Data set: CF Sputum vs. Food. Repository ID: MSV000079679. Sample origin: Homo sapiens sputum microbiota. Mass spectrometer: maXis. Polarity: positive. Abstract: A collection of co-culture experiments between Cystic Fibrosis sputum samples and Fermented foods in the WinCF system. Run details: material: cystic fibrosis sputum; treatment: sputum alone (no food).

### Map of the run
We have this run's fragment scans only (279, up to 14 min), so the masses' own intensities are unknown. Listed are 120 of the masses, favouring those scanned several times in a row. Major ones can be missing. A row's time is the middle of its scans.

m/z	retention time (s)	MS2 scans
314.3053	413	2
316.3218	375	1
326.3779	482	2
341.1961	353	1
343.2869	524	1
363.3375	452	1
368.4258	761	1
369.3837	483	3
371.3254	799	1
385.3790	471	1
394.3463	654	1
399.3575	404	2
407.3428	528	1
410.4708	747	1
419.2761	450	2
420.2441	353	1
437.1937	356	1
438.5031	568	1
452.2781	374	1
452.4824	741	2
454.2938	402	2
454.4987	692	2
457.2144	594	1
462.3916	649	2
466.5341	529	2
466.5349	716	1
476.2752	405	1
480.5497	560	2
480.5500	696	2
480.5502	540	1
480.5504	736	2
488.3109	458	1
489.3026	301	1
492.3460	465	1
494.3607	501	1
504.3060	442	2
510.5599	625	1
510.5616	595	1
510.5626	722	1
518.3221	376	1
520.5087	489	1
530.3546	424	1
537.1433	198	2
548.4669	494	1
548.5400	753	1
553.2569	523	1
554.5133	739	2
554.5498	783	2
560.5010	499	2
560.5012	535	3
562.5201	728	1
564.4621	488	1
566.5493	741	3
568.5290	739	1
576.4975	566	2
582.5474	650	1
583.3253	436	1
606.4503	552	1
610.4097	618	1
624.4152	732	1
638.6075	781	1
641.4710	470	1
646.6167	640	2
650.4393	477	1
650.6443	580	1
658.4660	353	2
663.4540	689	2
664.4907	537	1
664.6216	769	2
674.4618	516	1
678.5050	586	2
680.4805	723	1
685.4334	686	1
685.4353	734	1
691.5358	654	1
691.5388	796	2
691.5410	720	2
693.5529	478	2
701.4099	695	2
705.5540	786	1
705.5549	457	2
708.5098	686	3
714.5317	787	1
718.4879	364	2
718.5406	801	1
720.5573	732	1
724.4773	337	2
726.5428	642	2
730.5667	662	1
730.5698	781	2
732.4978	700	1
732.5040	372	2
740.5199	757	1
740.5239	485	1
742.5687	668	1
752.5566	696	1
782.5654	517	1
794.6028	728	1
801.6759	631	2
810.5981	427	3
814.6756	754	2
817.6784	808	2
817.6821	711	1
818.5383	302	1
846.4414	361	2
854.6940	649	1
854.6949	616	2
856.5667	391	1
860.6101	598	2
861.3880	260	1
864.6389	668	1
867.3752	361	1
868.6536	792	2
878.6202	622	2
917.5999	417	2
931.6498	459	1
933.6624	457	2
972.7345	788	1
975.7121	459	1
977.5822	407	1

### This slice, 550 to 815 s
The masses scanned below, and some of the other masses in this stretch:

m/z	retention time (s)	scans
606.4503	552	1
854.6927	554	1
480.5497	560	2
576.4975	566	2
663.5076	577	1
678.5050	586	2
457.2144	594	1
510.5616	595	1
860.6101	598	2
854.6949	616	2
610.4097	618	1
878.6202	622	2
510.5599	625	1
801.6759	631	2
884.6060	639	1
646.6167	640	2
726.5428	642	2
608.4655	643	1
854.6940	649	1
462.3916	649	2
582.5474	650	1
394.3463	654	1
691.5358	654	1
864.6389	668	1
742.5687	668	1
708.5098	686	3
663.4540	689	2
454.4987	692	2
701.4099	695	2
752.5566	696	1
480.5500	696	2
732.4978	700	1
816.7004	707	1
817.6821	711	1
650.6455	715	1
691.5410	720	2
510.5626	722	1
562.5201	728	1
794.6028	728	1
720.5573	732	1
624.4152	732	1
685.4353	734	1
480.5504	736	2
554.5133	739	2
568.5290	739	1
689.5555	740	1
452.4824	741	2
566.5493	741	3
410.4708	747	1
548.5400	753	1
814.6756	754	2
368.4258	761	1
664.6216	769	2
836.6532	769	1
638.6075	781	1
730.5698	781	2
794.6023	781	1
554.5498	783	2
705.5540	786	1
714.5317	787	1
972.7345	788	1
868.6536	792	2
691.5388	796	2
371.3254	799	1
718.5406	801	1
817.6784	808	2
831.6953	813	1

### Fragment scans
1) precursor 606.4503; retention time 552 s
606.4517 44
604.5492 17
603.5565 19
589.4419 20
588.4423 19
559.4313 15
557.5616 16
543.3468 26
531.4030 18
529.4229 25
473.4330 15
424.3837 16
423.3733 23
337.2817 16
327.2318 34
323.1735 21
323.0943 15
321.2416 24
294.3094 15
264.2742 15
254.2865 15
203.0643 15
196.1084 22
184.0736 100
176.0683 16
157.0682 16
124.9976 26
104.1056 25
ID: Ion C32H65NO7P+, likely [M+H]+ of C32H64NO7P; structure open.

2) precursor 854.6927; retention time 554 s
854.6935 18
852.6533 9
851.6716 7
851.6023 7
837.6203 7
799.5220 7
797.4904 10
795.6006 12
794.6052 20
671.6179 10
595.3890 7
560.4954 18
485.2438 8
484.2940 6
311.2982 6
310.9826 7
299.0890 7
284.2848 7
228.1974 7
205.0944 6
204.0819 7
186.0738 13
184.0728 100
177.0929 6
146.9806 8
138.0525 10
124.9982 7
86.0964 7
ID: Small ions: 86.0964 C5H12N+.

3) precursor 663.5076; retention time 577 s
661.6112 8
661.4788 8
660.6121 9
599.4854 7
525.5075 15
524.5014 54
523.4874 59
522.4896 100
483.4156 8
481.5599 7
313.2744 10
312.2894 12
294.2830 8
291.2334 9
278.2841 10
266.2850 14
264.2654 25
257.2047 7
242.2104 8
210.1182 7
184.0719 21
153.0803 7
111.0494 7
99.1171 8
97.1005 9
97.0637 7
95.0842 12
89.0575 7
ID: Losses from the precursor: C2H8NO4P to 522.4896. Small ions: 99.1171 C7H15+.

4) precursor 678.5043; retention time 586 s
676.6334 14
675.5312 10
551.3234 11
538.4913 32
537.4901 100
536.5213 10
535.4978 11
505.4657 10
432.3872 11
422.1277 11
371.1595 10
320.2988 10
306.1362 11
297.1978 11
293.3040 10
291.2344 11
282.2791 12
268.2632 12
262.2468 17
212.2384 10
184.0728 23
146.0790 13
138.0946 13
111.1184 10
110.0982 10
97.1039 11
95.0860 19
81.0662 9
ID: Tentative composition C36H73NO8P+.

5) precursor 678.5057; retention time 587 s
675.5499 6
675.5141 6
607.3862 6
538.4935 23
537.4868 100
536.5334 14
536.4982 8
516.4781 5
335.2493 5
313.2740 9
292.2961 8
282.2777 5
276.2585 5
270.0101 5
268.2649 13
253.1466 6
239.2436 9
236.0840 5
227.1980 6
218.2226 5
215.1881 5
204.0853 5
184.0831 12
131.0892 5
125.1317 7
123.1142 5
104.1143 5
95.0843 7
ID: [M+H]+ of PE 31:0, C36H72NO8P (rule-based lipid annotation).
Assigned peaks:
125.1317 C9H17+
268.2649 C17H34NO+
313.2740 C19H37O3+
516.4781 C34H62NO2+
537.4868 C34H65O4+

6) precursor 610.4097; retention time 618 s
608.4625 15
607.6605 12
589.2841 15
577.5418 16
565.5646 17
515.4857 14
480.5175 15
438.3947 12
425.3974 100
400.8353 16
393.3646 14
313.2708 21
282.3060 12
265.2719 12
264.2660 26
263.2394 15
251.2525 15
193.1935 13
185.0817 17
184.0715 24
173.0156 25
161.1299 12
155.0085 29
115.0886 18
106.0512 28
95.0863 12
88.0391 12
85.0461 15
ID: Tentative composition C30H61NO9P+.

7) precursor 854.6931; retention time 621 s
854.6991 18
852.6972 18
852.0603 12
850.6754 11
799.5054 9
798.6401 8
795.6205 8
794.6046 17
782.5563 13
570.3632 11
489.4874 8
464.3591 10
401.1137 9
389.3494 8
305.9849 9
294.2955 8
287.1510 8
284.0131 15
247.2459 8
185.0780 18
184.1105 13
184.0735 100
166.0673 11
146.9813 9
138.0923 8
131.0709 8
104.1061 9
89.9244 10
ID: Small ions: 138.0923 C8H12NO+, 131.0709 C6H11O3+.

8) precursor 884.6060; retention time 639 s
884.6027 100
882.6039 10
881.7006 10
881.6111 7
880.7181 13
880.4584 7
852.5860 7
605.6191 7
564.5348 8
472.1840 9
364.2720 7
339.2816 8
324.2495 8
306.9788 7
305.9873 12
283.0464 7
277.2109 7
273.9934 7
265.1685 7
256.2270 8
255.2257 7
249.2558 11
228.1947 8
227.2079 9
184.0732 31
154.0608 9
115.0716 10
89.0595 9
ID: Small ions: 154.0608 C6H8N3O2+, 89.0595 C4H9O2+. Commonly read as 89.0595 (polyethylene glycol unit), though other structures fit.

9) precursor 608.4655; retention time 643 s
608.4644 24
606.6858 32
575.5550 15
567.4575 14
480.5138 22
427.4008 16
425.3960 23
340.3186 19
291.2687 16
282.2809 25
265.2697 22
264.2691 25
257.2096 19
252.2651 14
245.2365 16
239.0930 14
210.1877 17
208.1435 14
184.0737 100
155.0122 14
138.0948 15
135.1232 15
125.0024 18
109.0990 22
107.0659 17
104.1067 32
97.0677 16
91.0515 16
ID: [M+H]+ of LPC 24:0, C32H66NO7P (rule-based lipid annotation). Branching and the place of the chain on the backbone are not determined.
Assigned peaks:
104.1067 C5H14NO+
264.2691 C18H34N+
282.2809 C18H36NO+
291.2687 C20H35O+
608.4644 C32H67NO7P+ (precursor)

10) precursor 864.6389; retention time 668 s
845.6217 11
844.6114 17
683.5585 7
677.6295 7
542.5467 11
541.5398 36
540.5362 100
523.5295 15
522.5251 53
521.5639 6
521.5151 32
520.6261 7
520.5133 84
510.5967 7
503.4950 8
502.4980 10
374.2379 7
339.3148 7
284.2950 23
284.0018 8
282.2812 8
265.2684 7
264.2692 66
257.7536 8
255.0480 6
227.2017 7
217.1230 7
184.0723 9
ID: Ion C46H90NO13+, likely [M+H]+ of C46H89NO13; structure open. (p = 0.94). Class: Sphingolipids.
Assigned peaks:
217.1230 C14H17O2+
227.2017 C14H27O2+
264.2692 C18H34N+
284.2950 C18H38NO+
502.4980 C34H64NO+
521.5639 C36H73O+
522.5251 C34H68NO2+
540.5362 C34H70NO3+
683.5585 C44H75O5+
845.6217 C46H87NO12+•

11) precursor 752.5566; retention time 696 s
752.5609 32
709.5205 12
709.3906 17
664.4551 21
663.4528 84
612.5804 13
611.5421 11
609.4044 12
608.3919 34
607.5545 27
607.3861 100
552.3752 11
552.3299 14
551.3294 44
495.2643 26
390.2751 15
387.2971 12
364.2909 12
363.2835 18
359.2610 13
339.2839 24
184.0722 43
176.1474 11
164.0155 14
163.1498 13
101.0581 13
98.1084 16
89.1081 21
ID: Tentative composition C41H80NNaO7P+. Another ion of the same compound would help confirm this.

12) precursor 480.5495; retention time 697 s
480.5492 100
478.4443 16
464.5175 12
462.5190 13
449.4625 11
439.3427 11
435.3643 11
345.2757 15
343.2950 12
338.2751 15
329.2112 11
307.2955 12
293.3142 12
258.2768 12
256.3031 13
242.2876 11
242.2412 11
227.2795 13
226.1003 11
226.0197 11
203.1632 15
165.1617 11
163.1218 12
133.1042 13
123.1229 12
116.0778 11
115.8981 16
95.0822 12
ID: Tentative composition C33H70N+. This scan alone may not settle the call. Much of the strong signal is not assigned to this ion.

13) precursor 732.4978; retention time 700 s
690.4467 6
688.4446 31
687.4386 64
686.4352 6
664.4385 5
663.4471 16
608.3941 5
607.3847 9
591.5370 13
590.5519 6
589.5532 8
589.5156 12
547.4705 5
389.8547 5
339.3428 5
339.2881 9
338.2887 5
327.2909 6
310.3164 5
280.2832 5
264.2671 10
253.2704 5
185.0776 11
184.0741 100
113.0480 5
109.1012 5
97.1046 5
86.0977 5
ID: Level 3: PC O-34:8 | C42H70NO7P | [M+H]+. Sum composition; the individual chains are not resolved.
Assigned peaks:
109.1012 C8H13+
327.2909 C20H39O3+
547.4705 C35H63O4+
687.4386 C40H64O7P+ (loss of C2H7N)

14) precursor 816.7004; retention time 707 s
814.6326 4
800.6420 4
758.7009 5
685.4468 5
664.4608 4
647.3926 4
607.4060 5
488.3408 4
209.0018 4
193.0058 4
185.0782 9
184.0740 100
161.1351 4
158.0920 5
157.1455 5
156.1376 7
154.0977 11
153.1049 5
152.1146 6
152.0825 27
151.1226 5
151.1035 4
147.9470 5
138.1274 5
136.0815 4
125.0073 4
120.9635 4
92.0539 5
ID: A weak lead: SM 42:1;O2, C47H95N2O6P, [M+H]+. The selected precursor is its M+1 isotope peak. (p = 0.59)

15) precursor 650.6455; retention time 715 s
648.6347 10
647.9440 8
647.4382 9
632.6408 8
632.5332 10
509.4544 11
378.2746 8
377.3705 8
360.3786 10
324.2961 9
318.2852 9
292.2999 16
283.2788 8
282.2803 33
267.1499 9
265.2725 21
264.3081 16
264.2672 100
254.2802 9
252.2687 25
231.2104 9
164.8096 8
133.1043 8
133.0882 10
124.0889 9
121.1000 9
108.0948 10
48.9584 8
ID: The fragments point to ceramide: Cer 18:1;O2/24:0, C42H83NO3, [M+H]+.
Assigned peaks:
231.2104 C17H27+
252.2687 C17H34N+
282.2803 C18H36NO+
292.2999 C20H38N+

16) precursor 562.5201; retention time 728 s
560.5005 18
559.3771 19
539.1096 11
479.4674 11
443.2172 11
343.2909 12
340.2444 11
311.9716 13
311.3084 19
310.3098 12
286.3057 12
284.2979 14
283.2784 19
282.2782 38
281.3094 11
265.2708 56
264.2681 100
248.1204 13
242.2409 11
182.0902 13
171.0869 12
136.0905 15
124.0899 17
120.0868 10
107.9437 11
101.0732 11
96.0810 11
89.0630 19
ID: Cer 18:1;O2/18:2, C36H67NO3, [M+H]+; ceramide by its class-specific fragments.
Assigned peaks:
96.0810 C6H10N+
264.2681 C18H34N+
282.2782 C18H36NO+
310.3098 C20H40NO+

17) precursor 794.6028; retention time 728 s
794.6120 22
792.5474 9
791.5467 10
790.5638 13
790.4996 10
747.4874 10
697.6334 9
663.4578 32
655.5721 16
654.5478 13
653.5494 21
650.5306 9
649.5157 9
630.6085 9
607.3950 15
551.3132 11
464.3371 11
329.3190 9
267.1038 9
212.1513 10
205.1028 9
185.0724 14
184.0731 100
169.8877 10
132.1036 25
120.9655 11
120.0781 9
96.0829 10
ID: Tentative composition C44H86NNaO7P+. Another ion of the same compound would help confirm this. (p = 0.72).
Assigned peaks:
120.0781 C6H11NNa+
650.5306 C39H73NO4P+
654.5478 C42H72NO4+
794.6120 C44H86NNaO7P+ (precursor)

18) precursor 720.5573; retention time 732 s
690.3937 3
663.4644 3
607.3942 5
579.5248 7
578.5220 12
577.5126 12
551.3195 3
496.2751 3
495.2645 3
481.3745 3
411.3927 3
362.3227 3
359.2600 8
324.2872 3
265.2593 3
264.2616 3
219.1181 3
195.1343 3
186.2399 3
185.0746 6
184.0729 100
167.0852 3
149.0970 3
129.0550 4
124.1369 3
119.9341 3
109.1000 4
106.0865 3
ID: PC 31:0, C39H78NO8P, [M+H]+; phosphatidylcholine by its class-specific fragments. Sum composition; the individual chains are not resolved.
Assigned peaks:
359.2600 C23H35O3+

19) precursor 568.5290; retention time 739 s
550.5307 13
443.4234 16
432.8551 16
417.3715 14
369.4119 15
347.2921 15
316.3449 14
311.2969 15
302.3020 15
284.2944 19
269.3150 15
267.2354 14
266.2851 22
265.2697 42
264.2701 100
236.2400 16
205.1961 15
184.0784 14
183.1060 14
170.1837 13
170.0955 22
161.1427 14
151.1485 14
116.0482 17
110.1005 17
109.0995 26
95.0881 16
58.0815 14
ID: Tentative composition C35H70NO4+. Much of the strong signal is not assigned to this ion.

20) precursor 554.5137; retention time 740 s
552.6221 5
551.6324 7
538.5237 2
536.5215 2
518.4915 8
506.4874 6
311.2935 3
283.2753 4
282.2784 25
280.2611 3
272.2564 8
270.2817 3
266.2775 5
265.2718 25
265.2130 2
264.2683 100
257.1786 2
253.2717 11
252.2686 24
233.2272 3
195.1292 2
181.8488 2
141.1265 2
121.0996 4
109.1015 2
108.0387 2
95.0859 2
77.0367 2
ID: Ion C34H68NO4+, likely [M+H]+ of C34H67NO4; structure open. (p = 0.96).
Assigned peaks:
252.2686 C17H34N+
264.2683 C18H34N+
282.2784 C18H36NO+
518.4915 C34H64NO2+ (loss of 2 H2O)

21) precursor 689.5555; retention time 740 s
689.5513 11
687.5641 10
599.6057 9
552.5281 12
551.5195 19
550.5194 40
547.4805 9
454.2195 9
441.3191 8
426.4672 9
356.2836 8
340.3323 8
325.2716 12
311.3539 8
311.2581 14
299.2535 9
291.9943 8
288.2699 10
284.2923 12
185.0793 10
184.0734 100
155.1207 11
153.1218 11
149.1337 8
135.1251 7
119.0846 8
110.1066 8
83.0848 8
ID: SM 33:1;O2, C38H77N2O6P, [M+H]+; sphingomyelin by its class-specific fragments.
Assigned peaks:
83.0848 C6H11+
288.2699 C20H34N+
311.2581 C19H35O3+
426.4672 C28H60NO+
550.5194 C35H68NO3+

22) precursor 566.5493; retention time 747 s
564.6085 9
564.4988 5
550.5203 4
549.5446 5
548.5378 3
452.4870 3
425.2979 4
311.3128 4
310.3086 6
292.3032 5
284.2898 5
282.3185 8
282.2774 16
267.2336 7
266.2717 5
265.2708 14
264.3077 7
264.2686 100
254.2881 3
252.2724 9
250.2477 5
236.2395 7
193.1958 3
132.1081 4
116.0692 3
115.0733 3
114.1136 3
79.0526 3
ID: Level 3: Cer 18:1;O2/18:0 | C36H71NO3 | [M+H]+. Double-bond positions are not determined.
Assigned peaks:
264.2686 C18H34N+
267.2336 C17H31O2+
550.5203 C35H68NO3+ (loss of CH4)

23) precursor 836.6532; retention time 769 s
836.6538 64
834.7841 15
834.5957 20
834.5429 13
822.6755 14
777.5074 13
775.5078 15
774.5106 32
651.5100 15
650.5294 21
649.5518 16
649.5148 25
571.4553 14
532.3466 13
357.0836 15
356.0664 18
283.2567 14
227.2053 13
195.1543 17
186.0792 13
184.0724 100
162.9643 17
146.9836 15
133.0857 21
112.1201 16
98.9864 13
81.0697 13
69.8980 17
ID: Tentative composition C49H91NO7P+.

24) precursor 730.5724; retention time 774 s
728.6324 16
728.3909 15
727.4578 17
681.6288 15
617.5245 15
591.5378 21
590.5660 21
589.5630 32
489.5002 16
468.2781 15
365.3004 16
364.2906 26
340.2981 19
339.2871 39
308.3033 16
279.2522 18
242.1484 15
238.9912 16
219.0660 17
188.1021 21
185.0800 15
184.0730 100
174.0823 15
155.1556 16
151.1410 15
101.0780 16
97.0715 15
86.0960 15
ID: The ion is best explained as C41H81NO7P+.
Assigned peaks:
86.0960 C5H12N+
219.0660 C12H11O4+
590.5660 C35H77NO3P+
591.5378 C38H71O4+

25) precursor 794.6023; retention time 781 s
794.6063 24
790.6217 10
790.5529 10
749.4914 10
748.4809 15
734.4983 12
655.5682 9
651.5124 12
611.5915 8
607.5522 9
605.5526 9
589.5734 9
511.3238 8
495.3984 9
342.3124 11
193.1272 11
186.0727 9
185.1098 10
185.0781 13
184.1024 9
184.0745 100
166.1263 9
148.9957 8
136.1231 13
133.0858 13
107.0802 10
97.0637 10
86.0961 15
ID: Tentative composition C44H86NNaO7P+. (p = 0.87). Class: Glycerophospholipids. Another ion of the same compound would help confirm this.
Assigned peaks:
86.0961 C5H12N+
342.3124 C22H41NNa+
495.3984 C30H56O3P+
589.5734 C43H73+
605.5526 C39H73O4+
655.5682 C43H75O4+
794.6063 C44H86NNaO7P+ (precursor)

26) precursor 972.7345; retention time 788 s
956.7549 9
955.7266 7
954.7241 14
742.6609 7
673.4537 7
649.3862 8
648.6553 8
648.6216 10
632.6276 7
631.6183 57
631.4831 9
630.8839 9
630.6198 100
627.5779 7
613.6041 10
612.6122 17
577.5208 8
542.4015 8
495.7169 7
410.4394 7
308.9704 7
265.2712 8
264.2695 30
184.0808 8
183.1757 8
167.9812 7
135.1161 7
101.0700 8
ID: Probably Hex2Cer 42:2;O2, C54H101NO13, as [M+H]+. (p = 0.85).
Assigned peaks:
135.1161 C10H15+
264.2695 C18H34N+
577.5208 C37H69O4+
630.6198 C42H80NO2+
673.4537 C36H65O11+
954.7241 C54H100NO12+ (loss of H2O)

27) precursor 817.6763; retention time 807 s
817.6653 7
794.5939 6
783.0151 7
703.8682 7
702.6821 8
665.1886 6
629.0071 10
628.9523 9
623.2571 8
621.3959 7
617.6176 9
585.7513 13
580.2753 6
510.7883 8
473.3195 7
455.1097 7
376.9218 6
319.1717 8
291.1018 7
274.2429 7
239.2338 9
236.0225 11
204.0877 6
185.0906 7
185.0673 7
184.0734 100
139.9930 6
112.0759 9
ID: Probably PC O-38:2, C46H90NO7P, as [M+NH4]+. This scan alone may not settle the call. (p = 0.70).
Assigned peaks:
112.0759 C6H10NO+

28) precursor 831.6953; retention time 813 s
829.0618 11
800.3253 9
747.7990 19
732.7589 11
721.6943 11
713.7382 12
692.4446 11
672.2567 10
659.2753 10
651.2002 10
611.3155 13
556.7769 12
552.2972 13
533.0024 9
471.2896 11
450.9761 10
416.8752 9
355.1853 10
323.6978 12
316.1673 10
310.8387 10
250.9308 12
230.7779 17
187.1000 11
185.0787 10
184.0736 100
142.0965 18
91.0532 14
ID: A weak lead: SM 42:0;O4, C47H97N2O8P, [M+H-H2O]+. Much of the strong signal is not assigned to this ion.

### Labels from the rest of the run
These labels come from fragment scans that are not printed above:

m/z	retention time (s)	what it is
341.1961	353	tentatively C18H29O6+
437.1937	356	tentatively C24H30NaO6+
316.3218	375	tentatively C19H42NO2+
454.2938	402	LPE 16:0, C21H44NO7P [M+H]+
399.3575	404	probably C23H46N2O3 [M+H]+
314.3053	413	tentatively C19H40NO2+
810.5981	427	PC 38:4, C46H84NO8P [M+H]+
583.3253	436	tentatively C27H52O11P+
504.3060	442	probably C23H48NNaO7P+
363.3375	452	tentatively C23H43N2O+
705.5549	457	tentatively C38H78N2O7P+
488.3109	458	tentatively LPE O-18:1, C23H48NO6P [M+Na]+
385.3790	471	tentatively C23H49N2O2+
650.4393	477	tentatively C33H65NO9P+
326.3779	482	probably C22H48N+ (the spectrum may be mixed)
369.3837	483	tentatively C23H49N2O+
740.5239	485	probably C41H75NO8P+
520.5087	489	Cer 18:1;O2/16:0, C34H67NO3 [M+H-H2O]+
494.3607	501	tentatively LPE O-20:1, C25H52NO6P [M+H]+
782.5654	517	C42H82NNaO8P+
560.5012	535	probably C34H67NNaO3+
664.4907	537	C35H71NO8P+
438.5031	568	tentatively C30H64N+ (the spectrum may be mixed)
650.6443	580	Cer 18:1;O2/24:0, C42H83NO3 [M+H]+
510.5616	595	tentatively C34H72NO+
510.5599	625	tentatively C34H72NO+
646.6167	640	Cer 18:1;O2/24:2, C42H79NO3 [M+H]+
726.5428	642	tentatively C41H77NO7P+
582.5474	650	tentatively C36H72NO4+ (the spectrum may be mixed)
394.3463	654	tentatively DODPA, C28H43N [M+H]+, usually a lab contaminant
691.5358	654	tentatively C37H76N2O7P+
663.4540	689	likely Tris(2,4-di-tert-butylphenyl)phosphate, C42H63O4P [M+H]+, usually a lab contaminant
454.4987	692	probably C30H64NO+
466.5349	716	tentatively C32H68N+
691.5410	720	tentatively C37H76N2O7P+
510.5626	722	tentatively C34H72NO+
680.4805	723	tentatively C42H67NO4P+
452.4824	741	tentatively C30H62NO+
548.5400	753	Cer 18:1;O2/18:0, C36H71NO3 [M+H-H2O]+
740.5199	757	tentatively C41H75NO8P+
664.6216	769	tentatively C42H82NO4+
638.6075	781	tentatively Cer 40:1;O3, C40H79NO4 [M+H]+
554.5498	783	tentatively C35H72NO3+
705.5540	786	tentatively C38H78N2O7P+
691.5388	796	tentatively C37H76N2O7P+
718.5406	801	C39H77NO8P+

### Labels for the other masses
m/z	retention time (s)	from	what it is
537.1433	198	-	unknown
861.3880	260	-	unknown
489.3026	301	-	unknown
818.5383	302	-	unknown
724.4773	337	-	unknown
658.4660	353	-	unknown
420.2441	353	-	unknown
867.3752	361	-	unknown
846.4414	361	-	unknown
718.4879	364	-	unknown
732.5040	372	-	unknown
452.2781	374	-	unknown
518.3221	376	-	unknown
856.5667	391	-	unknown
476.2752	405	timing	probably [M+Na]+ of the molecule that gives 454.2938 (LPE 16:0)
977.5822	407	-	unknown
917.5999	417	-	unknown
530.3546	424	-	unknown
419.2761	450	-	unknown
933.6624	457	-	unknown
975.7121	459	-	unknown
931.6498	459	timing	probably [2M+H]+ of the molecule that gives 488.3109 (tentatively LPE O-18:1)
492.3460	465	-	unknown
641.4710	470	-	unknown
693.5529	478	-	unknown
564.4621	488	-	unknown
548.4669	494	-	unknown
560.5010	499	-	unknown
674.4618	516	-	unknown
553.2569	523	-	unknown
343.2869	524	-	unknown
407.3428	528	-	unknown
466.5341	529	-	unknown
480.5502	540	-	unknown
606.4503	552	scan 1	probably C32H64NO7P [M+H]+
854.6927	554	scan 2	unknown
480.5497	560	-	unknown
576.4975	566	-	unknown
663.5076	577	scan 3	unknown
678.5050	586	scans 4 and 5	PE 31:0, C36H72NO8P [M+H]+
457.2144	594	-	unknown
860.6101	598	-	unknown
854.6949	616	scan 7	unknown
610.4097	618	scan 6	tentatively C30H61NO9P+
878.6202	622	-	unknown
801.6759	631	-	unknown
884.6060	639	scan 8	unknown
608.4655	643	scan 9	LPC 24:0, C32H66NO7P [M+H]+
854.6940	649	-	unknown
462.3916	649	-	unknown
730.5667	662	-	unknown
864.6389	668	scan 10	probably C46H89NO13 [M+H]+
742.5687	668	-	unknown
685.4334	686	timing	probably [M+Na]+ of the molecule that gives 663.4540 (likely Tris(2,4-di-tert-butylphenyl)phosphate), usually a lab contaminant
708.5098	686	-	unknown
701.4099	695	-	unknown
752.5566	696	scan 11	tentatively C41H80NNaO7P+
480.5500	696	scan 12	tentatively C33H70N+ (the spectrum may be mixed)
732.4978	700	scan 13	PC O-34:8, C42H70NO7P [M+H]+
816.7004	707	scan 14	perhaps an isotope peak of C47H96N2O6P+
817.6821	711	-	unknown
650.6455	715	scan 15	Cer 18:1;O2/24:0, C42H83NO3 [M+H]+
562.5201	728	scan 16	Cer 18:1;O2/18:2, C36H67NO3 [M+H]+
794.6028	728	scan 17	tentatively C44H86NNaO7P+
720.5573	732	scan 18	PC 31:0, C39H78NO8P [M+H]+
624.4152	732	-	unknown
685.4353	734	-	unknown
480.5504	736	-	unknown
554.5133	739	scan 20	probably C34H67NO4 [M+H]+
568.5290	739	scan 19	tentatively C35H70NO4+ (the spectrum may be mixed)
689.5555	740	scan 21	SM 33:1;O2, C38H77N2O6P [M+H]+
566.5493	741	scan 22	Cer 18:1;O2/18:0, C36H71NO3 [M+H]+
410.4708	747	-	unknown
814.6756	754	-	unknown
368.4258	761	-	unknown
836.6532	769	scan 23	tentatively C49H91NO7P+
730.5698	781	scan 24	C41H81NO7P+
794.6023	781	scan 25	tentatively C44H86NNaO7P+
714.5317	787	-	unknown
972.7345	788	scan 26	likely Hex2Cer 42:2;O2, C54H101NO13 [M+H]+
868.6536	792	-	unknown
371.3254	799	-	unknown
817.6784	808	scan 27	likely PC O-38:2, C46H90NO7P [M+NH4]+
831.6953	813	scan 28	tentatively SM 42:0;O4, C47H97N2O8P [M+H-H2O]+ (the spectrum may be mixed)

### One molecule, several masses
- At 402 s, 2 masses probably come from one molecule, LPE 16:0 (C21H44NO7P): 454.2938 [M+H]+ and 476.2752 [M+Na]+.
- At 458 s, 2 masses probably come from one molecule, tentatively LPE O-18:1 (C23H48NO6P): 488.3109 [M+Na]+ and 931.6498 [2M+H]+.
- At 689 s, 2 masses probably come from one molecule, likely Tris(2,4-di-tert-butylphenyl)phosphate (C42H63O4P), usually a lab contaminant: 663.4540 [M+H]+ and 685.4334 [M+Na]+.